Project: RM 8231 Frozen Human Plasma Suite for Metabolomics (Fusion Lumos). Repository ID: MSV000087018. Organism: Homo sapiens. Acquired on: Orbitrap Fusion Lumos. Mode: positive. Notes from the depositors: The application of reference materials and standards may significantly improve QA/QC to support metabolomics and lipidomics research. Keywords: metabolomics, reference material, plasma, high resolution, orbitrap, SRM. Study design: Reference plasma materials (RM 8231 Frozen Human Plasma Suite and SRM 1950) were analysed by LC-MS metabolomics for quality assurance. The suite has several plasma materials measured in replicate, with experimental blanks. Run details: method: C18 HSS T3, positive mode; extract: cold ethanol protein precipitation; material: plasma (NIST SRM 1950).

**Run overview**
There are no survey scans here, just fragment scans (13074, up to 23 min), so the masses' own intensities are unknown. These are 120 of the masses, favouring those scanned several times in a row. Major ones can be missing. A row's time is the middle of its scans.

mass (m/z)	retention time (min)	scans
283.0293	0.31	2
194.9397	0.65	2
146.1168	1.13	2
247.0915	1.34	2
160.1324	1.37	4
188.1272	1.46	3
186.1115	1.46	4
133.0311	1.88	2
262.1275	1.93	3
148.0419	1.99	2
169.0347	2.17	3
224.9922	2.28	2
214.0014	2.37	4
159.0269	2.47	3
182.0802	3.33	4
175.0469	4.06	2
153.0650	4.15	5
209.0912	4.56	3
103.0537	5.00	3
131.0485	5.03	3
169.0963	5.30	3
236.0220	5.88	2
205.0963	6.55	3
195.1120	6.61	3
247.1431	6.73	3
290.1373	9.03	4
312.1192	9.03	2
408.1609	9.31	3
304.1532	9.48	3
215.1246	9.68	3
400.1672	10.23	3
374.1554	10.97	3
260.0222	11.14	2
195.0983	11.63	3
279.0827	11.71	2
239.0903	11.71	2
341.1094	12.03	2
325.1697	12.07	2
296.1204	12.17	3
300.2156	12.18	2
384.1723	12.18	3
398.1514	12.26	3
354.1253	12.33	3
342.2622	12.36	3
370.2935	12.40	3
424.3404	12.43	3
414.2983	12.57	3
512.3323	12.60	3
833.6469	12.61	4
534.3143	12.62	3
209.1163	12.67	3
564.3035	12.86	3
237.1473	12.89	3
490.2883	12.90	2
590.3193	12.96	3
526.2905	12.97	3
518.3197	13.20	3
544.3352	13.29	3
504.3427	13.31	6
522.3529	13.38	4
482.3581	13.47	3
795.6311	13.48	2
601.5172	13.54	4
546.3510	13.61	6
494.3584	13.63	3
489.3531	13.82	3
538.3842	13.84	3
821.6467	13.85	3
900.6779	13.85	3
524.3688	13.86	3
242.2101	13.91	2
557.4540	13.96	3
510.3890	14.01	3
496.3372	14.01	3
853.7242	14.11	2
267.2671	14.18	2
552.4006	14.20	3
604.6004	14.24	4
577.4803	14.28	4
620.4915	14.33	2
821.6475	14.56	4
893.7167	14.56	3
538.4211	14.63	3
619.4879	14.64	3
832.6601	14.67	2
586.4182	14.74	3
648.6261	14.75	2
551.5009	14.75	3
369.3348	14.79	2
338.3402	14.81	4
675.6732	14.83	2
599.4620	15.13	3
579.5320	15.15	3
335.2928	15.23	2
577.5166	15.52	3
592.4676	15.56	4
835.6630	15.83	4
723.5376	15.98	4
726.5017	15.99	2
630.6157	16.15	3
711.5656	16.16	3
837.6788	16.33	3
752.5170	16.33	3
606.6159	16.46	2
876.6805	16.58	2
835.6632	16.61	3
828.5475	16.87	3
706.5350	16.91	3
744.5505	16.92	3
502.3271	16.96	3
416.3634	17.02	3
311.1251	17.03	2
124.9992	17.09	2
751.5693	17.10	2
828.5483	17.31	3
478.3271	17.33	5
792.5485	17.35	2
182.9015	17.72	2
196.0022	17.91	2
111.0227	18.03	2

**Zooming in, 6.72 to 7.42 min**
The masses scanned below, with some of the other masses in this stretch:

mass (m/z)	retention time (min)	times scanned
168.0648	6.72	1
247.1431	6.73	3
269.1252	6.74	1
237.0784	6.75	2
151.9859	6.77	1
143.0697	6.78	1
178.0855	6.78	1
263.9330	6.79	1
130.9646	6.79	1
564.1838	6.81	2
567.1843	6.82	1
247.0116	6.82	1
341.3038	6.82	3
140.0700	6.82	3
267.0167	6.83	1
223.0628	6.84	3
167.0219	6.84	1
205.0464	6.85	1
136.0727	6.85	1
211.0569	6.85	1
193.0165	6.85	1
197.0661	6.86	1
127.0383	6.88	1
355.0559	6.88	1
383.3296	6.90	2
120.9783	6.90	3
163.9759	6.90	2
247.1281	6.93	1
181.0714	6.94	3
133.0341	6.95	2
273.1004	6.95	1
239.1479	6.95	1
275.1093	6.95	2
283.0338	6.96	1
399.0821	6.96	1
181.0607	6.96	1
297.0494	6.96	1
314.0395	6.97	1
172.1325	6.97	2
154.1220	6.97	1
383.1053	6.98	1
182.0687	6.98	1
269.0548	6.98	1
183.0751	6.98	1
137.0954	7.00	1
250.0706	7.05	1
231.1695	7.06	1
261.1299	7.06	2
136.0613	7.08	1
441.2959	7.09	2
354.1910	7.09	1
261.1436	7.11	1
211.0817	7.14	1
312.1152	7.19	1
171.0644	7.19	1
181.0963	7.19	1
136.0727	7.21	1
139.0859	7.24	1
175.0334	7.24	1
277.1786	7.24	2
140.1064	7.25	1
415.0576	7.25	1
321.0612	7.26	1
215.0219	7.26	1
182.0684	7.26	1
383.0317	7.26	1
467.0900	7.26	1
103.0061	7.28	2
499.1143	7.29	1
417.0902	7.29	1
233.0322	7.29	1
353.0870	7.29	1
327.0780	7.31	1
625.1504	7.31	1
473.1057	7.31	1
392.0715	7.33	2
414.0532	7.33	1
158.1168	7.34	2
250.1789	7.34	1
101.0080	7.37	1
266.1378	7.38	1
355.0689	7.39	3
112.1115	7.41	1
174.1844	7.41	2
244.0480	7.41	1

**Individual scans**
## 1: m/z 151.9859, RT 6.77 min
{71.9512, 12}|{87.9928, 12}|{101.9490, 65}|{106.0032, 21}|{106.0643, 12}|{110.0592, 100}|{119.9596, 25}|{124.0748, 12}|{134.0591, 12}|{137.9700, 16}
Neutral losses: CH4O to 119.9596. No formula scored well. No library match.

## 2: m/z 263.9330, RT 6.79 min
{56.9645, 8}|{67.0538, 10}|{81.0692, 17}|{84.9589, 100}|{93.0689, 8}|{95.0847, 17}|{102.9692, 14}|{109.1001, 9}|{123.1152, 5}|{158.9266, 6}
No formula scored well. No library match.

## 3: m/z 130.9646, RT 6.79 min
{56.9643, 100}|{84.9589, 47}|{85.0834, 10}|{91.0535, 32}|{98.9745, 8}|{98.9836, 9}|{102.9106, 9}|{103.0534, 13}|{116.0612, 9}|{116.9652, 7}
Probably not a sample metabolite as such: calcium adduct ion, CaC2H3O4+. This scan alone may not settle the call.

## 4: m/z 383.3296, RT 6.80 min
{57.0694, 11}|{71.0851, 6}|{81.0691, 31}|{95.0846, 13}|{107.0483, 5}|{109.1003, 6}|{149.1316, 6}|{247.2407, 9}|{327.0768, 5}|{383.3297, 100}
Tentatively 3,5-cholestadien-7-one, CC(C)CCCC(C)C1CCC2C3C(=O)C=C4C=CCCC4(C)C3CCC12C or a related isomer (C27H42O, [M+H]+). Likely class: Steroids and steroid derivatives.
Peak assignments: 57.0694 C4H9+; 71.0851 C5H11+; 81.0691 C6H9+; 95.0846 C7H11+; 107.0483 C7H7O+; 109.1003 C8H13+; 149.1316 C11H17+; 247.2407 C18H31+; 383.3297 C27H43O+ precursor
Chance of each structure for C27H42O [M+H]+: 3,5-cholestadien-7-one, CC(C)CCCC(C)C1CCC2C3C(=O)C=C4C=CCCC4(C)C3CCC12C (0.41); CC(C)CCCC(C)C1CCC2C3=CC=C4CC(=O)CCC4(C)C3CCC21C (0.20); CC(C)CCCC(C)C1CCC2C3=CC(=O)C4CC=CCC4(C)C3CCC21C (0.06); other (0.33)

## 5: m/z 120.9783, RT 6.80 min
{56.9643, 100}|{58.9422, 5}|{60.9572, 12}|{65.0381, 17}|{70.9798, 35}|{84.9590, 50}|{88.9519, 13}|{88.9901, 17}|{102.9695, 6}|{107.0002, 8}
Neutral losses: CH4O to 88.9519, C2H4O2 to 60.9572. No formula scored well. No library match.

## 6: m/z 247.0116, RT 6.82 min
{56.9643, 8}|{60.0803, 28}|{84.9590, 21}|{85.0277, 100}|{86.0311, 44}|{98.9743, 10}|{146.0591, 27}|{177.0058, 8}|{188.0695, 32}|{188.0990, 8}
Tentative composition C14H3N2O3+. May be an in-source fragment. Some main peaks are unassigned, so the spectrum may be mixed.

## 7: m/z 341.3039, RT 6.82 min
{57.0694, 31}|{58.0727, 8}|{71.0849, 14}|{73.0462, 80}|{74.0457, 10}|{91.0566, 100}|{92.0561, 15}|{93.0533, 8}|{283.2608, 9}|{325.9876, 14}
The ion is C21H41O3+. This scan alone may not settle the call. Some main peaks are unassigned, so the spectrum may be mixed.

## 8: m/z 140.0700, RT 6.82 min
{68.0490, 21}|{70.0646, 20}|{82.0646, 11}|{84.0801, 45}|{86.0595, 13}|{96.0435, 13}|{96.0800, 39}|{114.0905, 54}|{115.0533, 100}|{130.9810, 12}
The ion is C7H10NO2+. Some main peaks are unassigned, so the spectrum may be mixed.

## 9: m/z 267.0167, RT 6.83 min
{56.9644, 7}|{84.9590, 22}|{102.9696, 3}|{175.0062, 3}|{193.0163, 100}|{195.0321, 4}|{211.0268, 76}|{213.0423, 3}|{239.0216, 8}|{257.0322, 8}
Reads as metal adduct ion.

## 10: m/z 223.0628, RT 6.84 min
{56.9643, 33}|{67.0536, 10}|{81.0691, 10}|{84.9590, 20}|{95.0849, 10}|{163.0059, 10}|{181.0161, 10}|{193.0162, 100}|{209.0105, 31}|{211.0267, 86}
Neutral losses: C3H6 to 181.0161. Low-mass fragments fit 95.0849 C7H11+, 81.0691 C6H9+, 67.0536 C5H7+. No formula scored well. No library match.

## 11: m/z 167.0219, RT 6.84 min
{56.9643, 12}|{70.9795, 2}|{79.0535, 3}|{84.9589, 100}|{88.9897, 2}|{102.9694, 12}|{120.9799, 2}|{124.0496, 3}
Reads as inorganic or metal-containing ion.

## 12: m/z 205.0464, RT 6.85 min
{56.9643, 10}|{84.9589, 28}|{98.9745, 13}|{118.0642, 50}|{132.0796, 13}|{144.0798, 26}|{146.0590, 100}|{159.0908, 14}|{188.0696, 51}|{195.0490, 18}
No formula scored well. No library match.

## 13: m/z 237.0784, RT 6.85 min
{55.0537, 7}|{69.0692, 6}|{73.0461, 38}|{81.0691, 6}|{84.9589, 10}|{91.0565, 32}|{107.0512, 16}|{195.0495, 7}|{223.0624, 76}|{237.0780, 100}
Reads as siloxane background ion.

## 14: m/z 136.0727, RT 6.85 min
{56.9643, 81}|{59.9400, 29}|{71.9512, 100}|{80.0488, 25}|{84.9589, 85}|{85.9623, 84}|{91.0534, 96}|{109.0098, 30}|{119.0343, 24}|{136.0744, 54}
The ion is C6H11NNaO+. Another ion of the same compound would help confirm this. Some main peaks are unassigned, so the spectrum may be mixed.

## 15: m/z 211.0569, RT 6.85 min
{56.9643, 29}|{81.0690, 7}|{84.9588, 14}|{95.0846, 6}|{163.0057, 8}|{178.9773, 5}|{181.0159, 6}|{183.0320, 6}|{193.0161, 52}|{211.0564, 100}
Ion C8H12NaO5+, likely [M+Na]+ of C8H12O5; structure open.

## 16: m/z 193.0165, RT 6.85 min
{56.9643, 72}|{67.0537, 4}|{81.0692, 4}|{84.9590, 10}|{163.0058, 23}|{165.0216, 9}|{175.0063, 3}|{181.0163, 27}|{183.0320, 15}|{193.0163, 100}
Probably not a sample metabolite as such: calcium adduct ion, CaC8H9O3+.

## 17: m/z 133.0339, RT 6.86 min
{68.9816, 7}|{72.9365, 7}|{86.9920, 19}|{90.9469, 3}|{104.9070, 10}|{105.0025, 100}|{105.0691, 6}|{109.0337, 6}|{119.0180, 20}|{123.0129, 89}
Probably not a sample metabolite as such: magnesium adduct ion, MgC3H9O4+.

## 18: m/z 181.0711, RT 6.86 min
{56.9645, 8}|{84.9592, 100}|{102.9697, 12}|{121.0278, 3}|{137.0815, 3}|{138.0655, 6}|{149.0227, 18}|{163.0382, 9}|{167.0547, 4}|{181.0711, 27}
The ion is C7H9N4O2+. This scan alone may not settle the call. Some main peaks are unassigned, so the spectrum may be mixed.

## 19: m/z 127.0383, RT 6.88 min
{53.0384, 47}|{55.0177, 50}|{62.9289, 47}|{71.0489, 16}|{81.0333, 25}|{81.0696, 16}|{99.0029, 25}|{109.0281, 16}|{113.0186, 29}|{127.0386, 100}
Tentative composition C6H7O3+.
Peak assignments: 53.0384 C4H5+; 55.0177 C3H3O+; 71.0489 C4H7O+; 81.0333 C5H5O+; 109.0281 C6H5O2+; 127.0386 C6H7O3+ precursor

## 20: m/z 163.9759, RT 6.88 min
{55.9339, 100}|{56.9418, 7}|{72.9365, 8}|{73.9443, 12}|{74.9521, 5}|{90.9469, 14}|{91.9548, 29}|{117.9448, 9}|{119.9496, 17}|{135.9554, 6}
Reads as inorganic or metal-containing ion.

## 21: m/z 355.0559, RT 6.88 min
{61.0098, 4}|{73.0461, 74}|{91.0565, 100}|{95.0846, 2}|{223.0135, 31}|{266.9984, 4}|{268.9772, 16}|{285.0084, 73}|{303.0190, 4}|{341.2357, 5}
Reads as siloxane background ion.

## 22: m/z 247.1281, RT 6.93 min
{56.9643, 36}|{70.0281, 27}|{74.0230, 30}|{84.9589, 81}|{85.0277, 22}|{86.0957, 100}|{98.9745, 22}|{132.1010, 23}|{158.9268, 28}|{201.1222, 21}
Ion C10H19N2O5+, likely [M+H]+ of C10H18N2O5; structure open. Some main peaks are unassigned, so the spectrum may be mixed.

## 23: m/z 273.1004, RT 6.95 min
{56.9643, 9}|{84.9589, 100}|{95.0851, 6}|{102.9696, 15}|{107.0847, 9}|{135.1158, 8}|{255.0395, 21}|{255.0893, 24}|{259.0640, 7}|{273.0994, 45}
Neutral losses: H2O to 255.0893. Low-mass fragments fit 135.1158 C10H15+, 107.0847 C8H11+, 95.0851 C7H11+. No formula scored well. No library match.

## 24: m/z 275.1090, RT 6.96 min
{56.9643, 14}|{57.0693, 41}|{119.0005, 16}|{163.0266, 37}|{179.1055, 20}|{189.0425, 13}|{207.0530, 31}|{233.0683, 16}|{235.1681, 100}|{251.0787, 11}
Probably not a sample metabolite as such: calcium adduct ion, CaC10H23N2O2S+.

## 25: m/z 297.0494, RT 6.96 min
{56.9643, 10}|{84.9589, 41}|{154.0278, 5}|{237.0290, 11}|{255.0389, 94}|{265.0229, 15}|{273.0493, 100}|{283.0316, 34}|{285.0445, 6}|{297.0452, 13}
Neutral losses: CH4O to 265.0229, C2H2O to 255.0389, C2H4O2 to 237.0290. No formula scored well. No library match.

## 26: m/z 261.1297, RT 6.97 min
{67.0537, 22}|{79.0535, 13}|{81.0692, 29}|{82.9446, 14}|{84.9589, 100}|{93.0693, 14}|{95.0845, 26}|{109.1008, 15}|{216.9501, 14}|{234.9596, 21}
The ion is C10H22NaO6+. Another ion of the same compound would help confirm this. Some main peaks are unassigned, so the spectrum may be mixed.

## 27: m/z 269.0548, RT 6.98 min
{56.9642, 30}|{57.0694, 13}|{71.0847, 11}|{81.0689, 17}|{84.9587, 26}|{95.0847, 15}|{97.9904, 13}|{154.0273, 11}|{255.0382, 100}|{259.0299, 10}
Low-mass fragments fit 95.0847 C7H11+, 81.0689 C6H9+, 71.0847 C5H11+, 57.0694 C4H9+. Candidate ion formulas, none certain: C14H9N2O4+ 0.34. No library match.

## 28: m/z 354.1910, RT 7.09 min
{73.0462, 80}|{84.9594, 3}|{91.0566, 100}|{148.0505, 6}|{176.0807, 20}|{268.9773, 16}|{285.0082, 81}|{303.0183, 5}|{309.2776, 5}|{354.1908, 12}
Reads as metal adduct ion.

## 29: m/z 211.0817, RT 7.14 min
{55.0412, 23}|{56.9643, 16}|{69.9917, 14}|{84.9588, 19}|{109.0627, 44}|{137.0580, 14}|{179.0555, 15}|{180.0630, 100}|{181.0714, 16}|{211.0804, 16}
Ion C8H11N4O3+, likely [M+H]+ of C8H10N4O3; structure open.
Peak assignments: 69.9917 C2NO2+; 109.0627 C5H7N3+•; 179.0555 C7H7N4O2+; 180.0630 C7H8N4O2+•; 181.0714 C7H9N4O2+; 211.0804 C8H11N4O3+ precursor

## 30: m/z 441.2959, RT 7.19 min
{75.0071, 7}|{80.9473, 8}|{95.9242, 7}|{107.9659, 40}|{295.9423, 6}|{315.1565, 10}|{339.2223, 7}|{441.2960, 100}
Tentative composition C26H42NaO4+.

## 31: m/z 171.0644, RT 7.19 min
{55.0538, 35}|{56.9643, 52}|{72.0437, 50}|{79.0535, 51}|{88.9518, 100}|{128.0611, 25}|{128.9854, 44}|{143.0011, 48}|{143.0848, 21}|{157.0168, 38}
Ion C8H11O4+, likely [M+H]+ of C8H10O4; structure open. Some main peaks are unassigned, so the spectrum may be mixed.

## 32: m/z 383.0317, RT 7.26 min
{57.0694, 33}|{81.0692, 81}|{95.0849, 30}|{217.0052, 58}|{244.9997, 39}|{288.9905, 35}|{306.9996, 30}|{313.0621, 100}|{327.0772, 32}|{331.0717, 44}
Low-mass fragments fit 95.0849 C7H11+, 81.0692 C6H9+, 57.0694 C4H9+. No formula scored well. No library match.

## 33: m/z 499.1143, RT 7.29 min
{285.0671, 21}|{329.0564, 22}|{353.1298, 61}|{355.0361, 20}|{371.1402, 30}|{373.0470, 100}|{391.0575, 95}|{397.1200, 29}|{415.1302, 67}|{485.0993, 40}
Probably not a sample metabolite as such: iron adduct ion, FeC17H33NO10S+.

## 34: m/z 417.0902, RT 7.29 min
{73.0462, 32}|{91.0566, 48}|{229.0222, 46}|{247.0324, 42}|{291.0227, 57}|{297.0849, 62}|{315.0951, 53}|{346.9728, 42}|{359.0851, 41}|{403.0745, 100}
No formula scored well. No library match.

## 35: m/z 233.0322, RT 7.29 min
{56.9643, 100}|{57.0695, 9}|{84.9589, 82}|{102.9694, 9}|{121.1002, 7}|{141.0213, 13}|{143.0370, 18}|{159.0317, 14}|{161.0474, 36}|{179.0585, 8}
Probably not a sample metabolite as such: calcium adduct ion, CaC7H13O6+.

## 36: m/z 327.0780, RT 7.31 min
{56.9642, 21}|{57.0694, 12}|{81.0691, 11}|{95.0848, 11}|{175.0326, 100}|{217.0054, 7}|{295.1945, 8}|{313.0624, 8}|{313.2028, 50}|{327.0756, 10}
Low-mass fragments fit 95.0848 C7H11+, 81.0691 C6H9+, 57.0694 C4H9+. No formula scored well. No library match.

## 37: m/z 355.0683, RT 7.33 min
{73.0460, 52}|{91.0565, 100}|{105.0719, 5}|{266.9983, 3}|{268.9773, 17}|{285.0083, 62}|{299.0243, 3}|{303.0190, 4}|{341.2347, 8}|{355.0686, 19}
Reads as siloxane background ion.

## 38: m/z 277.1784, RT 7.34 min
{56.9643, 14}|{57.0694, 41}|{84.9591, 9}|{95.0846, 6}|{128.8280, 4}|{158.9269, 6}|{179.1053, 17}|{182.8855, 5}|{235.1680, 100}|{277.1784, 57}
Tentatively (2,6-ditert-butyl-4-formylphenyl) acetate, CC(=O)Oc1c(C(C)(C)C)cc(C=O)cc1C(C)(C)C or a related isomer (C17H24O3, [M+H]+).
Peak assignments: 57.0694 C4H9+; 95.0846 C7H11+; 179.1053 C11H15O2+; 235.1680 C15H23O2+; 277.1784 C17H25O3+ precursor
Chance of each structure for C17H24O3 [M+H]+: (2,6-ditert-butyl-4-formylphenyl) acetate, CC(=O)Oc1c(C(C)(C)C)cc(C=O)cc1C(C)(C)C (0.29); (2,4-ditert-butyl-6-formylphenyl) acetate, CC(=O)Oc1c(C=O)cc(C(C)(C)C)cc1C(C)(C)C (0.05); (3,6-ditert-butyl-2-formylphenyl) acetate, CC(=O)Oc1c(C(C)(C)C)ccc(C(C)(C)C)c1C=O (0.03); CC(=O)OC=C1C=C(C(C)(C)C)C(=O)C(C(C)(C)C)=C1 (0.03); other (0.60)

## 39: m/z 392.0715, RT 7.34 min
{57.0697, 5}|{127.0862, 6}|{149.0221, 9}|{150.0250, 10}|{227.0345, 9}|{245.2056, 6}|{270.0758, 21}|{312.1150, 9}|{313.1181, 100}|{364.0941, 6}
The ion is C17H18N3O4S2+. This scan alone may not settle the call.

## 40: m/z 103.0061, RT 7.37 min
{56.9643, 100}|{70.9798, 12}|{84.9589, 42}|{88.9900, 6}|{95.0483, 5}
Reads as inorganic or metal-containing ion.

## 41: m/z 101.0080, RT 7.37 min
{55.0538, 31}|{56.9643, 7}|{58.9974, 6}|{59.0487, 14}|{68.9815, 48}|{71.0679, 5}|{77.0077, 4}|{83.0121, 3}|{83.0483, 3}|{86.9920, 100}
Probably not a sample metabolite as such: magnesium adduct ion, MgC2H5O3+.

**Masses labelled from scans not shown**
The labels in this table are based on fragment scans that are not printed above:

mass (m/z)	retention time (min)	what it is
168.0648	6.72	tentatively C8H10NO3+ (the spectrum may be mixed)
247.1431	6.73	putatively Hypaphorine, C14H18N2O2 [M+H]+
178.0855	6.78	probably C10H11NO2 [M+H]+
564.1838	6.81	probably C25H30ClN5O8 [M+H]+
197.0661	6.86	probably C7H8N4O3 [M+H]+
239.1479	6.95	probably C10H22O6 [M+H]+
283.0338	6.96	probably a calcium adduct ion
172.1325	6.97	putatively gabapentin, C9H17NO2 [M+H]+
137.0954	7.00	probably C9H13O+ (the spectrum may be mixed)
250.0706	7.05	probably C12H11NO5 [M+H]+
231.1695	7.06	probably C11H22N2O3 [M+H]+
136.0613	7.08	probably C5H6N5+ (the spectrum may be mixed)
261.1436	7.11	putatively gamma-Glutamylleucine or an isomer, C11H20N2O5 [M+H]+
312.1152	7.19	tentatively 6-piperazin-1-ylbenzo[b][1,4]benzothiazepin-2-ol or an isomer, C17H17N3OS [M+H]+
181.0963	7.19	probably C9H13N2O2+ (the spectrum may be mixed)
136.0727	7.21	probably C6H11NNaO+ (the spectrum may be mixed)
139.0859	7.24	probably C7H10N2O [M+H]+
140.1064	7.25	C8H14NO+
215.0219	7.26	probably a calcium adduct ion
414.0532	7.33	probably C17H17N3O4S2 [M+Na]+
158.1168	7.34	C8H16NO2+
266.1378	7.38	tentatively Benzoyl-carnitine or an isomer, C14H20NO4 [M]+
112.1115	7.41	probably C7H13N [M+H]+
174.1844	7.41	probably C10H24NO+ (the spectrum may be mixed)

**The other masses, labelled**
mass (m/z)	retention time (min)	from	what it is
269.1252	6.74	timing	probably [M+Na]+ of the molecule that gives 247.1431 (putatively Hypaphorine)
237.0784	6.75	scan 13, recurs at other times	probably a siloxane background ion (perhaps background, or a peak's tail)
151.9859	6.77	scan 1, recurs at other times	unlabelled (perhaps background, or a peak's tail)
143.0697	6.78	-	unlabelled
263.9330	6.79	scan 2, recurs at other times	unlabelled (perhaps background, or a peak's tail)
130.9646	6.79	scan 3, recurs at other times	probably a calcium adduct ion (perhaps background, or a peak's tail)
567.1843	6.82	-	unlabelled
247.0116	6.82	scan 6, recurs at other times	tentatively C14H3N2O3+ (the spectrum may be mixed) (perhaps background, or a peak's tail)
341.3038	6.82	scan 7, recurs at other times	probably C21H41O3+ (the spectrum may be mixed) (perhaps background, or a peak's tail)
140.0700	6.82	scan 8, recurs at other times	probably C7H10NO2+ (the spectrum may be mixed) (perhaps background, or a peak's tail)
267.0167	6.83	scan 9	probably a metal adduct ion
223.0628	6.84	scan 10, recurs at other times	unlabelled (perhaps background, or a peak's tail)
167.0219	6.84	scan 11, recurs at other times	probably an inorganic or metal-containing ion (perhaps background, or a peak's tail)
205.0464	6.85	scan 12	unlabelled
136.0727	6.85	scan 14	probably C6H11NNaO+ (the spectrum may be mixed)
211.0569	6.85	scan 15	probably C8H12O5 [M+Na]+
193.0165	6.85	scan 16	probably a calcium adduct ion
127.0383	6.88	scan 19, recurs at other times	tentatively C6H7O3+ (perhaps background, or a peak's tail)
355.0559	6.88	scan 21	probably a siloxane background ion
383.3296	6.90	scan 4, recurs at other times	tentatively 3,5-cholestadien-7-one or an isomer, C27H42O [M+H]+ (perhaps background, or a peak's tail)
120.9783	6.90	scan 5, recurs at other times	unlabelled (perhaps background, or a peak's tail)
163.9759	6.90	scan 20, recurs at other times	probably an inorganic or metal-containing ion (perhaps background, or a peak's tail)
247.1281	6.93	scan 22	probably C10H18N2O5 [M+H]+ (the spectrum may be mixed)
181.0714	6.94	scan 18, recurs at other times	probably C7H9N4O2+ (the spectrum may be mixed) (perhaps background, or a peak's tail)
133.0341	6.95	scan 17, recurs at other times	probably a magnesium adduct ion (perhaps background, or a peak's tail)
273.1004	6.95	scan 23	unlabelled
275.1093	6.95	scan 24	probably a calcium adduct ion
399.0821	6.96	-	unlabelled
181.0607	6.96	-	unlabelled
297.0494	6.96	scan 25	unlabelled
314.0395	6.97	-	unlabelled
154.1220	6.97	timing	probably [M+H-H2O]+ of the molecule that gives 172.1325 (putatively gabapentin)
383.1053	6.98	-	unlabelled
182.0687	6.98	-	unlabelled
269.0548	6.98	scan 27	unlabelled
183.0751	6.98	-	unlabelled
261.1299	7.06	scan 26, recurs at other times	probably C10H22NaO6+ (the spectrum may be mixed) (perhaps background, or a peak's tail)
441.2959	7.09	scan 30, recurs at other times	tentatively C26H42NaO4+ (perhaps background, or a peak's tail)
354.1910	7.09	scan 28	probably a metal adduct ion
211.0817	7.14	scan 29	probably C8H10N4O3 [M+H]+
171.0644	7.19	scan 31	probably C8H10O4 [M+H]+ (the spectrum may be mixed)
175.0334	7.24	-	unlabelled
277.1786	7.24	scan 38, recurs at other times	tentatively (2,6-ditert-butyl-4-formylphenyl) acetate or an isomer, C17H24O3 [M+H]+, usually a lab contaminant (perhaps background, or a peak's tail)
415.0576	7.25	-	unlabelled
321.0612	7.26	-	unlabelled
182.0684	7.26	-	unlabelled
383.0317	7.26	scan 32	unlabelled
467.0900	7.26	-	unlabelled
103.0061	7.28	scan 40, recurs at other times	probably an inorganic or metal-containing ion (perhaps background, or a peak's tail)
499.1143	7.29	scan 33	probably an iron adduct ion
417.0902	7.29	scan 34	unlabelled
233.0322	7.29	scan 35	probably a calcium adduct ion
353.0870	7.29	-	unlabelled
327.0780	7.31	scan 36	unlabelled
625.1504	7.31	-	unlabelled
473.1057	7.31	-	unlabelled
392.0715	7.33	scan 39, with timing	probably [M+H]+ of the molecule that gives 414.0532 (C17H17N3O4S2)
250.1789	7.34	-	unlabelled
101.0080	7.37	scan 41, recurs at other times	probably a magnesium adduct ion (perhaps background, or a peak's tail)
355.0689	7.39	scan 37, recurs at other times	probably a siloxane background ion (perhaps background, or a peak's tail)
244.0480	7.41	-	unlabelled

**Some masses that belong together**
- At 6.73 min, 2 masses probably come from one molecule, putatively Hypaphorine (C14H18N2O2): 247.1431 [M+H]+ and 269.1252 [M+Na]+.
- At 6.97 min, 2 masses probably come from one molecule, putatively gabapentin (C9H17NO2): 172.1325 [M+H]+ and 154.1220 [M+H-H2O]+.
- At 7.33 min, 2 masses probably come from one molecule, C17H17N3O4S2: 414.0532 [M+Na]+ and 392.0715 [M+H]+.